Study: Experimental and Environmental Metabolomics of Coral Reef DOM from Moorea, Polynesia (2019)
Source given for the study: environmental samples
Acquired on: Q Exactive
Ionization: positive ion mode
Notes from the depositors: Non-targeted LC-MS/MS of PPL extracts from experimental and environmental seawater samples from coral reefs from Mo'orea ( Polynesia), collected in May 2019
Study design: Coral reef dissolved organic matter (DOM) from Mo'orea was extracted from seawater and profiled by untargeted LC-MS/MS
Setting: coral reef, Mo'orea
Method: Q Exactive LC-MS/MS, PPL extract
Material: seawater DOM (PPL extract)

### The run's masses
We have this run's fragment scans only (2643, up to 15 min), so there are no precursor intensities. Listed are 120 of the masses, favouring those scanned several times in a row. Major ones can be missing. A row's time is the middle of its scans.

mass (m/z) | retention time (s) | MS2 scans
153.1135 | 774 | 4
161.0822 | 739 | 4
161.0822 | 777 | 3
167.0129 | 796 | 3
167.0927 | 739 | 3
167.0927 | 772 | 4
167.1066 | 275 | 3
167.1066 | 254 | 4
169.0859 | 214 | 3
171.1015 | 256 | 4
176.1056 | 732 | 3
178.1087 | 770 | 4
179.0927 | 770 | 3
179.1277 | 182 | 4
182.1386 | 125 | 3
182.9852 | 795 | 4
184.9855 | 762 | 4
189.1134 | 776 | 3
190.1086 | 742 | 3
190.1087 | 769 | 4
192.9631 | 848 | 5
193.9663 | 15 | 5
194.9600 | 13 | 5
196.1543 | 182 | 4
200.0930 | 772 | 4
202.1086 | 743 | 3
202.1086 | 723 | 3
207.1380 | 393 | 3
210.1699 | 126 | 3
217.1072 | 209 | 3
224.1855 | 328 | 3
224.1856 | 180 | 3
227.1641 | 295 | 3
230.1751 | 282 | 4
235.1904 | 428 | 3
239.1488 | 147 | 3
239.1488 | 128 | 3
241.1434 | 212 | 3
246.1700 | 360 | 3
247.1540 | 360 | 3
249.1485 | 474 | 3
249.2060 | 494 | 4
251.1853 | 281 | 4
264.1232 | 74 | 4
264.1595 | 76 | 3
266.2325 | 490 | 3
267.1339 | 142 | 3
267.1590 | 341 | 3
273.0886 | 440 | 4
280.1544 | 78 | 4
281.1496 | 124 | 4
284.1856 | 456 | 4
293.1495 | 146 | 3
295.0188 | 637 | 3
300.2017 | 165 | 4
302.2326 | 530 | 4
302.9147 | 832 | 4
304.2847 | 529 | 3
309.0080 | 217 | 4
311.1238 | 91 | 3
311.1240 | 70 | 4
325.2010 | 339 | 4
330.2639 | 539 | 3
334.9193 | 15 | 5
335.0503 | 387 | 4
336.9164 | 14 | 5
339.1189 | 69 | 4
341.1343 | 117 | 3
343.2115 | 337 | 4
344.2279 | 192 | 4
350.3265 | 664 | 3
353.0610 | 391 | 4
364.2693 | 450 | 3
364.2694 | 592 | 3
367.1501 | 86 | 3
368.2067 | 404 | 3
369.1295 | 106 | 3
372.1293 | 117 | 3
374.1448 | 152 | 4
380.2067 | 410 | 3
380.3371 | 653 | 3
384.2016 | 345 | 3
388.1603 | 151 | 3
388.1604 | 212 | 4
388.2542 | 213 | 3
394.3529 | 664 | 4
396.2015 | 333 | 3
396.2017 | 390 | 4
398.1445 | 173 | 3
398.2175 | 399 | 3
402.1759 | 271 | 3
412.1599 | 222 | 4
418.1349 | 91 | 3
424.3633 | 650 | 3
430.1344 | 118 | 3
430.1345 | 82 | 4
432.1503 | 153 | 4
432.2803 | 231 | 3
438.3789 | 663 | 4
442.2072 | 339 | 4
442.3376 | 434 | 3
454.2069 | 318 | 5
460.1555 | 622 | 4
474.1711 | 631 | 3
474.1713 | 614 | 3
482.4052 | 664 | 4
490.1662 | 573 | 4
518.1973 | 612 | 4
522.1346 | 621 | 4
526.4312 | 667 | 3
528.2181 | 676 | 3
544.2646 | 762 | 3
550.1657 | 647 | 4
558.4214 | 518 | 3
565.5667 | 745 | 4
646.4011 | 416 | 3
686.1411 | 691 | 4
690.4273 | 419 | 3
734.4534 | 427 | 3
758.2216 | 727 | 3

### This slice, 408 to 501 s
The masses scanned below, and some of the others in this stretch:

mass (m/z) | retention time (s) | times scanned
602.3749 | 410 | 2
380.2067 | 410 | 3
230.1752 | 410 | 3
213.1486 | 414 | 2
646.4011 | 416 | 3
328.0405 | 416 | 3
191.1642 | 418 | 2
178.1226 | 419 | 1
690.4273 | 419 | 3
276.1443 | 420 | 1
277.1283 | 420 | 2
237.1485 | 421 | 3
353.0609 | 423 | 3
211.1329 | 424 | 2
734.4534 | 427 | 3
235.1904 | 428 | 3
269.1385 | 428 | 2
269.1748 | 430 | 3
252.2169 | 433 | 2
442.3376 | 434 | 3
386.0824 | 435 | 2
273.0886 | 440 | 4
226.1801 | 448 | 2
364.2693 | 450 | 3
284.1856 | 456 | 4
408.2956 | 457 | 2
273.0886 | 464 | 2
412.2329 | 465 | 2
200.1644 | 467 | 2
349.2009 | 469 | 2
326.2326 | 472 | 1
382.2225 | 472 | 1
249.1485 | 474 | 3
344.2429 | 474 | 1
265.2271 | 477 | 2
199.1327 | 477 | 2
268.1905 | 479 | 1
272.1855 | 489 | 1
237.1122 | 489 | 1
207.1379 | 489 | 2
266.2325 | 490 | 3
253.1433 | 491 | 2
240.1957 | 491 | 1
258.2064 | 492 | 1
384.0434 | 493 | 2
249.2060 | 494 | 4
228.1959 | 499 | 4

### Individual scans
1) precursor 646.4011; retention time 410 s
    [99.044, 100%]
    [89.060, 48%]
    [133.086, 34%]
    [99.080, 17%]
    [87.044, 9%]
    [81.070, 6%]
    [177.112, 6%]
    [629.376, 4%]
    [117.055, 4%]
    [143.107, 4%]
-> Likely formula C29H56O14 ([M+NH4]+, ion C29H60NO14+).
Peaks:
  629.376 C29H57O14+ (loss of NH3)
  177.112 C8H17O4+
  133.086 C6H13O3+
  117.055 C5H9O3+
  99.080 C6H11O+
  99.044 C5H7O2+
  89.060 C4H9O2+
  87.044 C4H7O2+
  81.070 C6H9+
Structure candidates for C29H56O14 [M+NH4]+, most likely first:
  21% C#CCOCCOCCOCCOCCOCCOCCOCCOCCOCCOCCOCCOCCOCCO
  79% not listed

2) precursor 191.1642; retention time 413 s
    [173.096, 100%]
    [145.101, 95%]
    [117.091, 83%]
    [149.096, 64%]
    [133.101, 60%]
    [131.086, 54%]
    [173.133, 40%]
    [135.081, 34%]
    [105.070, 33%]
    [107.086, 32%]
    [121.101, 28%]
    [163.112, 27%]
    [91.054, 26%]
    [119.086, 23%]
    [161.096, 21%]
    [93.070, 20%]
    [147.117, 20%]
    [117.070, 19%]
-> Likely formula C10H22O3 ([M+H]+, ion C10H23O3+). Some main peaks are unassigned, so the spectrum may be mixed.

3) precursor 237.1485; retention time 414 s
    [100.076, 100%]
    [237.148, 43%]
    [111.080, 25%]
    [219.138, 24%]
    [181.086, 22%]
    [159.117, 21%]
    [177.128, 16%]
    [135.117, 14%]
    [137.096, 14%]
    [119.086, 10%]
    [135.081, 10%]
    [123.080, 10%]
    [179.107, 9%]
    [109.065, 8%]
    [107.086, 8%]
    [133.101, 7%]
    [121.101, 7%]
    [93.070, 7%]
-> Likely formula C14H20O3 ([M+H]+, ion C14H21O3+).
Peaks:
  237.148 C14H21O3+ precursor
  219.138 C14H19O2+ (loss of H2O)
  181.086 C10H13O3+ (loss of C4H8)
  179.107 C11H15O2+ (loss of C3H6O)
  177.128 C12H17O+ (loss of C2H4O2)
  159.117 C12H15+ (loss of C2H6O3)
  137.096 C9H13O+
  135.117 C10H15+
  135.081 C9H11O+
  133.101 C10H13+
  123.080 C8H11O+
  121.101 C9H13+
  119.086 C9H11+
  111.080 C7H11O+
  109.065 C7H9O+
  107.086 C8H11+
  93.070 C7H9+
Structure candidates for C14H20O3 [M+H]+, most likely first:
  10% CC(=O)C=C(C)C12OOC(C=C1C)CC2(C)C
  90% not listed

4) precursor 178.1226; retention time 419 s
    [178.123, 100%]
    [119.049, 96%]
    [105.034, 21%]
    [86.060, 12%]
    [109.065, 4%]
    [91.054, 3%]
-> Likely formula C11H15NO ([M+H]+, ion C11H16NO+). Likely class: Benzene and substituted derivatives.
Peaks:
  178.123 C11H16NO+ precursor
  119.049 C8H7O+ (loss of C3H9N)
  105.034 C7H5O+ (loss of C4H11N)
  86.060 C4H8NO+ (loss of C7H8)

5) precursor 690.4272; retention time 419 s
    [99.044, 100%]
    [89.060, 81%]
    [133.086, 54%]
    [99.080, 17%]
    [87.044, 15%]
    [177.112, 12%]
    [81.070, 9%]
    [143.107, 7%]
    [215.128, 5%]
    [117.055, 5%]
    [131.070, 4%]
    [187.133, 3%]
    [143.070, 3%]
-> Likely formula C31H60O15 ([M+NH4]+, ion C31H64NO15+). Likely class: Organooxygen compounds.
Peaks:
  215.128 C11H19O4+
  177.112 C8H17O4+
  143.107 C8H15O2+
  133.086 C6H13O3+
  117.055 C5H9O3+
  99.080 C6H11O+
  99.044 C5H7O2+
  89.060 C4H9O2+
  87.044 C4H7O2+
  81.070 C6H9+
Structure candidates for C31H60O15 [M+NH4]+, most likely first:
  19% C#CCOCCOCCOCCOCCOCCOCCOCCOCCOCCOCCOCCOCCOCCOCCO
  6% C=CC(=O)OCCOCCOCCOCCOCCOCCOCCOCCOCCOCCOCCOCCOCCOCC
  75% not listed

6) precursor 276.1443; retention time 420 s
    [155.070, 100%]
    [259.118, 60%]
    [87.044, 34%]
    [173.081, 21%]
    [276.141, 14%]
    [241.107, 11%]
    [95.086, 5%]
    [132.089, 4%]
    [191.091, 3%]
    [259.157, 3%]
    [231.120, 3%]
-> Composition C12H22NO6+; not identified further.
Peaks:
  276.141 C12H22NO6+ precursor
  259.118 C12H19O6+ (loss of NH3)
  241.107 C12H17O5+ (loss of H2O + NH3)
  173.081 C8H13O4+
  155.070 C8H11O3+
  95.086 C7H11+
  87.044 C4H7O2+

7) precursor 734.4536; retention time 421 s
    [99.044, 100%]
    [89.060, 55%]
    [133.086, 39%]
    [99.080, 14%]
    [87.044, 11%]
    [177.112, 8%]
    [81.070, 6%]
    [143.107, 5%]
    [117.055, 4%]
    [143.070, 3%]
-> Likely formula C33H64O16 ([M+NH4]+, ion C33H68NO16+).
Peaks:
  177.112 C8H17O4+
  143.107 C8H15O2+
  133.086 C6H13O3+
  99.080 C6H11O+
  99.044 C5H7O2+
  89.060 C4H9O2+
  87.044 C4H7O2+
  81.070 C6H9+

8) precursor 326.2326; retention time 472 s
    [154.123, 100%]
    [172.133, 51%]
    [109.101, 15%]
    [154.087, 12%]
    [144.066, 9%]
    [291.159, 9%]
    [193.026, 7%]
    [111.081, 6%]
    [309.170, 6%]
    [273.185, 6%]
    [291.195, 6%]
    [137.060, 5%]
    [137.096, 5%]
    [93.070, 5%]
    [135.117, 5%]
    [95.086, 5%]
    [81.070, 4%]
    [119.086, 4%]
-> Composition C18H32NO4+; not identified further.
Peaks:
  291.195 C18H27O3+ (loss of H2O + NH3)
  273.185 C18H25O2+ (loss of 2 H2O + NH3)
  172.133 C9H18NO2+
  154.123 C9H16NO+
  154.087 C8H12NO2+
  144.066 C6H10NO3+
  137.096 C9H13O+
  137.060 C8H9O2+
  135.117 C10H15+
  119.086 C9H11+
  111.081 C7H11O+
  109.101 C8H13+
  95.086 C7H11+
  93.070 C7H9+
  81.070 C6H9+

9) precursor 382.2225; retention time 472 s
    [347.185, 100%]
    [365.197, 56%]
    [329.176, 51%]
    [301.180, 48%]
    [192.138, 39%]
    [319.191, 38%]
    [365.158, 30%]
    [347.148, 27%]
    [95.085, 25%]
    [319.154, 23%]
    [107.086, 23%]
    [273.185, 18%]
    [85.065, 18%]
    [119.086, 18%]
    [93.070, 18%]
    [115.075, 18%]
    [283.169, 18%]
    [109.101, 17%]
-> Composition C20H32NO6+; not identified further.
Peaks:
  365.197 C20H29O6+ (loss of NH3)
  347.185 C20H27O5+ (loss of H2O + NH3)
  319.191 C19H27O4+ (loss of CH5NO2)
  319.154 C18H23O5+
  301.180 C19H25O3+
  283.169 C19H23O2+
  273.185 C18H25O2+
  192.138 C12H18NO+
  119.086 C9H11+
  115.075 C6H11O2+
  109.101 C8H13+
  107.086 C8H11+
  95.085 C7H11+
  93.070 C7H9+
  85.065 C5H9O+

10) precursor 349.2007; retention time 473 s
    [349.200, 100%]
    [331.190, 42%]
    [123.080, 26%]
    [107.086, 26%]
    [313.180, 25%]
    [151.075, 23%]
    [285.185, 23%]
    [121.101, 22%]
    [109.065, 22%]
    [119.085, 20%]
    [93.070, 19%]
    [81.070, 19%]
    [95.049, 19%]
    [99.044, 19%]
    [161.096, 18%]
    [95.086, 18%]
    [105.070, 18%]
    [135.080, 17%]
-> Composition C20H29O5+; not identified further.
Peaks:
  349.200 C20H29O5+ precursor
  331.190 C20H27O4+ (loss of H2O)
  313.180 C20H25O3+ (loss of 2 H2O)
  285.185 C19H25O2+ (loss of CH2O2 + H2O)
  161.096 C11H13O+
  151.075 C9H11O2+
  135.080 C9H11O+
  123.080 C8H11O+
  121.101 C9H13+
  119.085 C9H11+
  109.065 C7H9O+
  107.086 C8H11+
  105.070 C8H9+
  99.044 C5H7O2+
  95.086 C7H11+
  95.049 C6H7O+
  93.070 C7H9+
  81.070 C6H9+

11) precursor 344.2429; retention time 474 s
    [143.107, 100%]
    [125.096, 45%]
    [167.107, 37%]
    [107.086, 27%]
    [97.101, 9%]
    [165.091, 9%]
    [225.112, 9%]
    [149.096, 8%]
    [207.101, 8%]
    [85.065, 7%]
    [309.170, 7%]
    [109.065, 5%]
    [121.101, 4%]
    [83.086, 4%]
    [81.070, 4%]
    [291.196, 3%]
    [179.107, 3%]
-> Likely formula C18H30O5 ([M+NH4]+, ion C18H34NO5+).
Peaks:
  167.107 C10H15O2+
  165.091 C10H13O2+
  149.096 C10H13O+
  143.107 C8H15O2+
  125.096 C8H13O+
  109.065 C7H9O+
  107.086 C8H11+
  97.101 C7H13+
  85.065 C5H9O+

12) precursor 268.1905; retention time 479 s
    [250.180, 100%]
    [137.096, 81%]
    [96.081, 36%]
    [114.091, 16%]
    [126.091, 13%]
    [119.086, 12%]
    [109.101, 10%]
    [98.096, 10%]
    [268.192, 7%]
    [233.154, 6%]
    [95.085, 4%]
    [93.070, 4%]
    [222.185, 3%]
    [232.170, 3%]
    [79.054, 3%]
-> Composition C15H26NO3+; not identified further.
Peaks:
  268.192 C15H26NO3+ precursor
  250.180 C15H24NO2+ (loss of H2O)
  233.154 C15H21O2+ (loss of H2O + NH3)
  137.096 C9H13O+
  126.091 C7H12NO+
  119.086 C9H11+
  114.091 C6H12NO+
  109.101 C8H13+
  98.096 C6H12N+
  96.081 C6H10N+
  95.085 C7H11+
Structure candidates for C15H25NO3 [M+H]+, most likely first:
  25% 2-[1-[(2-oxoazepan-1-yl)methyl]cyclohexyl]acetic acid, O=C(O)CC1(CN2CCCCCC2=O)CCCCC1
  75% not listed

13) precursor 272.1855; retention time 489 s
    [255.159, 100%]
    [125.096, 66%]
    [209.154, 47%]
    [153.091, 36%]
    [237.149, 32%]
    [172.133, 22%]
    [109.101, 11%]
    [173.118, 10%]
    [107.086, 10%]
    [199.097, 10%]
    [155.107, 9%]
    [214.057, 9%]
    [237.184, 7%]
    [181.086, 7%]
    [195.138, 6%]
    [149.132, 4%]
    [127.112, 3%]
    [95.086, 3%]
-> Composition C14H26NO4+; not identified further.
Peaks:
  255.159 C14H23O4+ (loss of NH3)
  237.149 C14H21O3+ (loss of H2O + NH3)
  209.154 C13H21O2+ (loss of CH5NO2)
  199.097 C10H15O4+ (loss of C4H11N)
  195.138 C12H19O2+ (loss of C2H7NO2)
  173.118 C9H17O3+ (loss of C5H9NO)
  172.133 C9H18NO2+
  155.107 C9H15O2+
  153.091 C9H13O2+
  149.132 C11H17+
  125.096 C8H13O+
  109.101 C8H13+
  107.086 C8H11+

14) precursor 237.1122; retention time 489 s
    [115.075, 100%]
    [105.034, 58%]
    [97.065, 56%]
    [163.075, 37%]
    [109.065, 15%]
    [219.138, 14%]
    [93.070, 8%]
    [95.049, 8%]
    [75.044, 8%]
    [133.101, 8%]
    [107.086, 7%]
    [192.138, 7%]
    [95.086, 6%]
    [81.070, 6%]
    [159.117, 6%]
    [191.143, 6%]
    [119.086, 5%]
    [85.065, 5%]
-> Likely formula C13H16O4 ([M+H]+, ion C13H17O4+). Likely class: Benzene and substituted derivatives.
Peaks:
  163.075 C10H11O2+ (loss of C3H6O2)
  159.117 C12H15+ (loss of CH2O4)
  133.101 C10H13+
  119.086 C9H11+
  115.075 C6H11O2+
  109.065 C7H9O+
  107.086 C8H11+
  105.034 C7H5O+
  97.065 C6H9O+
  95.086 C7H11+
  95.049 C6H7O+
  93.070 C7H9+
  85.065 C5H9O+
  81.070 C6H9+
  75.044 C3H7O2+

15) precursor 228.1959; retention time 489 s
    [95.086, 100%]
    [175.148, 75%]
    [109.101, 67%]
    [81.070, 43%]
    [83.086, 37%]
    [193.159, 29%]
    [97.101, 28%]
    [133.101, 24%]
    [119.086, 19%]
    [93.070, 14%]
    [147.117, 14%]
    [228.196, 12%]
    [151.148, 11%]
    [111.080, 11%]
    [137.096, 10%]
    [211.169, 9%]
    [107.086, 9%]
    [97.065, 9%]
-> Composition C13H26NO2+; not identified further. Likely class: Fatty Acyls.
Peaks:
  228.196 C13H26NO2+ precursor
  211.169 C13H23O2+ (loss of NH3)
  193.159 C13H21O+ (loss of H2O + NH3)
  175.148 C13H19+ (loss of 2 H2O + NH3)
  151.148 C11H19+ (loss of C2H7NO2)
  147.117 C11H15+
  133.101 C10H13+
  119.086 C9H11+
  111.080 C7H11O+
  109.101 C8H13+
  107.086 C8H11+
  97.101 C7H13+
  97.065 C6H9O+
  95.086 C7H11+
  93.070 C7H9+
  83.086 C6H11+
  81.070 C6H9+

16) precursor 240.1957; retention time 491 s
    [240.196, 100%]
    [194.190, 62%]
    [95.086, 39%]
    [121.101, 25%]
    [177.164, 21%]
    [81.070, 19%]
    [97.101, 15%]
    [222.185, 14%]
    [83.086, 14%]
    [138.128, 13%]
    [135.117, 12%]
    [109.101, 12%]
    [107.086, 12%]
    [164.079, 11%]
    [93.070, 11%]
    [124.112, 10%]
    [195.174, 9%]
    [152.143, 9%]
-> Composition C14H26NO2+; not identified further.
Peaks:
  240.196 C14H26NO2+ precursor
  222.185 C14H24NO+ (loss of H2O)
  195.174 C13H23O+ (loss of CH3NO)
  194.190 C13H24N+ (loss of CH2O2)
  177.164 C13H21+ (loss of CH5NO2)
  152.143 C10H18N+ (loss of C4H8O2)
  138.128 C9H16N+
  135.117 C10H15+
  124.112 C8H14N+
  121.101 C9H13+
  109.101 C8H13+
  107.086 C8H11+
  97.101 C7H13+
  95.086 C7H11+
  93.070 C7H9+
  83.086 C6H11+
  81.070 C6H9+

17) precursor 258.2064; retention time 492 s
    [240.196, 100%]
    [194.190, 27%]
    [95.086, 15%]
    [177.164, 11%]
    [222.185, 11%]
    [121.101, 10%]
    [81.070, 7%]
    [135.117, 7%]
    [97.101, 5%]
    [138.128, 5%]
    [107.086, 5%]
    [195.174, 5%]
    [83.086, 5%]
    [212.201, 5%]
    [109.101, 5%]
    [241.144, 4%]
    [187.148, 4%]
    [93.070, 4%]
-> Likely formula C14H27NO3 ([M+H]+, ion C14H28NO3+). Likely class: Fatty Acyls.
Peaks:
  240.196 C14H26NO2+ (loss of H2O)
  222.185 C14H24NO+ (loss of 2 H2O)
  212.201 C13H26NO+ (loss of CH2O2)
  195.174 C13H23O+ (loss of CH5NO2)
  194.190 C13H24N+ (loss of CH2O2 + H2O)
  177.164 C13H21+
  138.128 C9H16N+
  135.117 C10H15+
  121.101 C9H13+
  109.101 C8H13+
  107.086 C8H11+
  97.101 C7H13+
  95.086 C7H11+
  83.086 C6H11+
  81.070 C6H9+
Structure candidates for C14H27NO3 [M+H]+, most likely first:
  12% 14-amino-14-oxotetradecanoic acid, NC(=O)CCCCCCCCCCCCC(=O)O (in silico)
  6% 14-amino-7-oxotetradecanoic acid, NCCCCCCCC(=O)CCCCCC(=O)O
  82% not listed

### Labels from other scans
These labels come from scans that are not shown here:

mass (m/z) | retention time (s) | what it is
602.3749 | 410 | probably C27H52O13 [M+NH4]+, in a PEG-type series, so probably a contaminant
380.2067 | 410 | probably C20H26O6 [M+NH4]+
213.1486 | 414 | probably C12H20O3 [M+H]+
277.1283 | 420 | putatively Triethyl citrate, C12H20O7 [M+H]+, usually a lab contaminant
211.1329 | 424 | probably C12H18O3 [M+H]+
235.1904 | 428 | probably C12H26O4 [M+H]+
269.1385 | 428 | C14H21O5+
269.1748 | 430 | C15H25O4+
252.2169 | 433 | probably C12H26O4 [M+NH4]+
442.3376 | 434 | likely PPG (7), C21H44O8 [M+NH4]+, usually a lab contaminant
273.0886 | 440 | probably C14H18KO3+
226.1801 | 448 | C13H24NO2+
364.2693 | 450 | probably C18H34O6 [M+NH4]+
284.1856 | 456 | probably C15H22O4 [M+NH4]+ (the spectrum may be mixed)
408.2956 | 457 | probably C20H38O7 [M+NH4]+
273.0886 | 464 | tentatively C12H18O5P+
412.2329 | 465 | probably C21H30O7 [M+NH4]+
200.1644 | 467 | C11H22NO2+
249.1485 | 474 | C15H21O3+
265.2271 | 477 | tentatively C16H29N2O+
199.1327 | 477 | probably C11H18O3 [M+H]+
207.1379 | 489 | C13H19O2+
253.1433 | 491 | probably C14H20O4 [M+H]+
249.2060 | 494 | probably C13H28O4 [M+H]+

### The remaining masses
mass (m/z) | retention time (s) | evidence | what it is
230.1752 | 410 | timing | probably [M+NH4]+ of the molecule that gives 213.1486 (C12H20O3)
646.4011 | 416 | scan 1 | probably C29H56O14 [M+NH4]+, in a PEG-type series, so probably a contaminant
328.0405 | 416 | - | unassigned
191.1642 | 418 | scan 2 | probably C10H22O3 [M+H]+ (the spectrum may be mixed)
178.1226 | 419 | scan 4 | probably C11H15NO [M+H]+
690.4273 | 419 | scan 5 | probably C31H60O15 [M+NH4]+, in a PEG-type series, so probably a contaminant
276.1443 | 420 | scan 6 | C12H22NO6+
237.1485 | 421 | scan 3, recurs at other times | probably C14H20O3 [M+H]+ (perhaps background, or a peak's tail)
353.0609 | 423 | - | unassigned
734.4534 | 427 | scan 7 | probably C33H64O16 [M+NH4]+, in a PEG-type series, so probably a contaminant
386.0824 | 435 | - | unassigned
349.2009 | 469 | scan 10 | C20H29O5+
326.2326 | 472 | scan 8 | C18H32NO4+
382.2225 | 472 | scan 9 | C20H32NO6+
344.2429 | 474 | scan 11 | probably C18H30O5 [M+NH4]+
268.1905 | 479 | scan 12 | C15H26NO3+
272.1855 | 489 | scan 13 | C14H26NO4+
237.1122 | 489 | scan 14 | probably C13H16O4 [M+H]+
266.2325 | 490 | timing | probably [M+NH4]+ of the molecule that gives 249.2060 (C13H28O4)
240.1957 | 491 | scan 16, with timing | probably [M+H-H2O]+ of the molecule that gives 258.2064 (C14H27NO3)
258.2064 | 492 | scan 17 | probably C14H27NO3 [M+H]+
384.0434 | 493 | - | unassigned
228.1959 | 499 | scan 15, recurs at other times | C13H26NO2+ (perhaps background, or a peak's tail)

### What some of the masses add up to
- At 414 s, 2 masses probably come from one molecule, C12H20O3: 213.1486 [M+H]+ and 230.1752 [M+NH4]+.
- At 492 s, 2 masses probably come from one molecule, C14H27NO3: 258.2064 [M+H]+ and 240.1957 [M+H-H2O]+.
- At 494 s, 2 masses probably come from one molecule, C13H28O4: 249.2060 [M+H]+ and 266.2325 [M+NH4]+.